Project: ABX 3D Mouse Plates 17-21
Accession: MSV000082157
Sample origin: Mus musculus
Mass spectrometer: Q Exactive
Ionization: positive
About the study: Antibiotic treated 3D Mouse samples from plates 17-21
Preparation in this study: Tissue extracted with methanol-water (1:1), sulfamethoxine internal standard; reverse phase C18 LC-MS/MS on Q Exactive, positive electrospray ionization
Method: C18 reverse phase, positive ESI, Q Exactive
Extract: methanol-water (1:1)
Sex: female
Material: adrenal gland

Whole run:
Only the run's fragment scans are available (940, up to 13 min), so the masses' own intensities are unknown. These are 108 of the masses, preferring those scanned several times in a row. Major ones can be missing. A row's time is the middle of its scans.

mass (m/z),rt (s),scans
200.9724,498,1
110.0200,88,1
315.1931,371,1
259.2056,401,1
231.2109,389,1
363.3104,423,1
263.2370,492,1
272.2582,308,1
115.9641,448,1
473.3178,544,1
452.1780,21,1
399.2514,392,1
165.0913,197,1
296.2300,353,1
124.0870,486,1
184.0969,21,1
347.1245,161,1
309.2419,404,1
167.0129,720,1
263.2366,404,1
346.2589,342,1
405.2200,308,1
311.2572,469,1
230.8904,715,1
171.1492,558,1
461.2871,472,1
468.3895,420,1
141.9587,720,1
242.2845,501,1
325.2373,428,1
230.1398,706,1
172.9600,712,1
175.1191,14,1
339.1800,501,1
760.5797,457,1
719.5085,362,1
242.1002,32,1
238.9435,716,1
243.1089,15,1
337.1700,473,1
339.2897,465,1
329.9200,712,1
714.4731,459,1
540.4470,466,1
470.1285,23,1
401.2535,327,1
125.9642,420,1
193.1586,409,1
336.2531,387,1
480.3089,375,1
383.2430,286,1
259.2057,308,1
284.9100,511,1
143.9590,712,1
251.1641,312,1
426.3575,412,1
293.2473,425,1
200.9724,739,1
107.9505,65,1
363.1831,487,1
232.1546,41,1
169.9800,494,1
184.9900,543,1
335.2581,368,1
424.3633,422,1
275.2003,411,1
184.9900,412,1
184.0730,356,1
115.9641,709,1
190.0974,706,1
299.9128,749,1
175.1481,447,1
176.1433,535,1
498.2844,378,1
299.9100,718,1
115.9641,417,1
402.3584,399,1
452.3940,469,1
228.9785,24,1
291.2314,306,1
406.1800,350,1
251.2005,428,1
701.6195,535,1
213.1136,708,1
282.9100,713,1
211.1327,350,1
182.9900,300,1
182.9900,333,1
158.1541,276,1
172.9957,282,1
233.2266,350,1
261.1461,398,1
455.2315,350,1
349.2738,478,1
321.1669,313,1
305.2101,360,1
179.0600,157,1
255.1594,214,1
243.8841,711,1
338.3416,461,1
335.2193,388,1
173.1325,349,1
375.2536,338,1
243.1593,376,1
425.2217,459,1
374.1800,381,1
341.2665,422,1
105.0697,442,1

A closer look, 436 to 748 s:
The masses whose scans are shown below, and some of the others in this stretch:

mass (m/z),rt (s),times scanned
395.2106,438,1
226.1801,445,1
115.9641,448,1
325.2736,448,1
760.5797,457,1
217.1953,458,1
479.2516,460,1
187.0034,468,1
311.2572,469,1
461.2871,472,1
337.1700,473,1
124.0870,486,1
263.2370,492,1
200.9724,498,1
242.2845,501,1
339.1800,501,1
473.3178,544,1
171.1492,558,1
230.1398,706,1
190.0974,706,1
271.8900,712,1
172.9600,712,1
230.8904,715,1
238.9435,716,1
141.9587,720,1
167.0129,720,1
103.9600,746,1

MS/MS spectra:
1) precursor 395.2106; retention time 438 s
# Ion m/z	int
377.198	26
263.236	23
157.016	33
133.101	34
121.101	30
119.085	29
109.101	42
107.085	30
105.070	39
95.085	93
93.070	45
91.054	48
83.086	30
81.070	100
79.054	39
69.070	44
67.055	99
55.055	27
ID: Fragments with one fitting formula: 133.101 C10H13+, 121.101 C9H13+, 119.085 C9H11+, 109.101 C8H13+, 107.085 C8H11+, 105.070 C8H9+, 95.085 C7H11+, 93.070 C7H9+, 91.054 C7H7+, 83.086 C6H11+, 81.070 C6H9+, 79.054 C6H7+, 69.070 C5H9+, 67.055 C5H7+, 55.055 C4H7+. Candidate ion formulas, none certain: C19H31N4O3S+ 0.35; C27H27N2O+ 0.22. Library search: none.

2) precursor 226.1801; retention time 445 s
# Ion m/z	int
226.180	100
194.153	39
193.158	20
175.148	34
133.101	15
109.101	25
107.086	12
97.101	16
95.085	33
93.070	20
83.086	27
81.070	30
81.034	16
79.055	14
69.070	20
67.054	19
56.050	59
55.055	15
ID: Likely formula C13H23NO2 ([M+H]+, ion C13H24NO2+).
Peak formulas, by exact mass: 55.055 C4H7+; 56.050 C3H6N+; 67.054 C5H7+; 69.070 C5H9+; 79.055 C6H7+; 81.034 C5H5O+; 81.070 C6H9+; 83.086 C6H11+; 93.070 C7H9+; 95.085 C7H11+; 97.101 C7H13+; 107.086 C8H11+; 109.101 C8H13+; 133.101 C10H13+; 194.153 C12H20NO+ (loss of CH4O); 226.180 precursor

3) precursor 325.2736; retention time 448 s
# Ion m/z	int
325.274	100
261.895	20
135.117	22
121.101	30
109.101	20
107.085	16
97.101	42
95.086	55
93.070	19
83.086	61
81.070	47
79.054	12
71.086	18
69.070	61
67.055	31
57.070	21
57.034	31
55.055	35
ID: Likely formula C20H38O4 ([M+H-H2O]+, ion C20H37O3+). Likely class: Glycerolipids.
Peak formulas, by exact mass: 55.055 C4H7+; 57.034 C3H5O+; 57.070 C4H9+; 67.055 C5H7+; 69.070 C5H9+; 71.086 C5H11+; 79.054 C6H7+; 81.070 C6H9+; 83.086 C6H11+; 93.070 C7H9+; 95.086 C7H11+; 97.101 C7H13+; 107.085 C8H11+; 109.101 C8H13+; 121.101 C9H13+; 135.117 C10H15+; 325.274 precursor

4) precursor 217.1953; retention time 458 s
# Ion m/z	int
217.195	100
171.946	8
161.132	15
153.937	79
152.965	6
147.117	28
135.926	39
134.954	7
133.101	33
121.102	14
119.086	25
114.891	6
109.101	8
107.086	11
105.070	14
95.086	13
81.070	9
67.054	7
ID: The ion is C16H25+.
Peak formulas, by exact mass: 67.054 C5H7+; 81.070 C6H9+; 95.086 C7H11+; 105.070 C8H9+; 107.086 C8H11+; 109.101 C8H13+; 119.086 C9H11+ (loss of C7H14); 121.102 C9H13+ (loss of C7H12); 133.101 C10H13+ (loss of C6H12); 147.117 C11H15+ (loss of C5H10); 161.132 C12H17+ (loss of C4H8); 217.195 precursor

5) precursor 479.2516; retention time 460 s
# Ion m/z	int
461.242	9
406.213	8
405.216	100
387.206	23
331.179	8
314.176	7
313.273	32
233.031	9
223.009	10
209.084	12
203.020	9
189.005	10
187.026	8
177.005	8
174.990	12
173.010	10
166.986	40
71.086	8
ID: Fragments with one fitting formula: 71.086 C5H11+. Formula: undetermined. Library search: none.

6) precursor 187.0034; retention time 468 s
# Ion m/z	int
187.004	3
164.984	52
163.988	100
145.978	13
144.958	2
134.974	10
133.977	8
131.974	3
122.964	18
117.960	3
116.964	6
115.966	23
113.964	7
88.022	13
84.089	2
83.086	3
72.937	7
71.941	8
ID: Likely inorganic or metal-containing ion.

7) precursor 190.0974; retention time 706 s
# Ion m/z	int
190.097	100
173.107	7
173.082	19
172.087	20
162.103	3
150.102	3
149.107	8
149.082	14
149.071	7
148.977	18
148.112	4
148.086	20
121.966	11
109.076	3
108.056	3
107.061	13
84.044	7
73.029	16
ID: Tentative composition C10H12N3O+.

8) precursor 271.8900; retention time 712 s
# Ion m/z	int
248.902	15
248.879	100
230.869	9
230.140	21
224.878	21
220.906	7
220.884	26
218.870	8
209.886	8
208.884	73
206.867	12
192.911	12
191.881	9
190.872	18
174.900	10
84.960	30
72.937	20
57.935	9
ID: Likely inorganic or metal-containing ion.

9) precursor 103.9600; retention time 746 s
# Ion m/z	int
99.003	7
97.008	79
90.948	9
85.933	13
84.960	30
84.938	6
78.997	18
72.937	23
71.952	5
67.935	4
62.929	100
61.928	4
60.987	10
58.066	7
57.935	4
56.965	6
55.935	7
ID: Likely inorganic or metal-containing ion.

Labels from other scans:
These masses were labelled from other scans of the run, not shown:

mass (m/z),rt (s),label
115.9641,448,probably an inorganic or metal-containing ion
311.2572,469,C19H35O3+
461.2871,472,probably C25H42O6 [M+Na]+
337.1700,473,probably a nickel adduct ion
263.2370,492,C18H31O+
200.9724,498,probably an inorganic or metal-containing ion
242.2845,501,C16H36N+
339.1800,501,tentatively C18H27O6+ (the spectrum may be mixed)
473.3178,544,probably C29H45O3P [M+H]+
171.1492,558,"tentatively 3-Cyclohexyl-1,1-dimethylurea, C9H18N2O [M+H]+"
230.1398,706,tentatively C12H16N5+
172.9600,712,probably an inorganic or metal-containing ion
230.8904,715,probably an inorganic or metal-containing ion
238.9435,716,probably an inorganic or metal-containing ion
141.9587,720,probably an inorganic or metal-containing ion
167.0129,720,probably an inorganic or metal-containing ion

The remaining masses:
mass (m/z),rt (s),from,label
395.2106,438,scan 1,unknown
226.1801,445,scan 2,probably C13H23NO2 [M+H]+
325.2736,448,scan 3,probably C20H38O4 [M+H-H2O]+
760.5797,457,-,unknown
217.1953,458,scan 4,C16H25+
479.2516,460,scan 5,unknown
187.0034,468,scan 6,probably an inorganic or metal-containing ion
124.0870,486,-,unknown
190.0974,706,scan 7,tentatively C10H12N3O+
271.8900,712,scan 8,probably an inorganic or metal-containing ion
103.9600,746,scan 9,probably an inorganic or metal-containing ion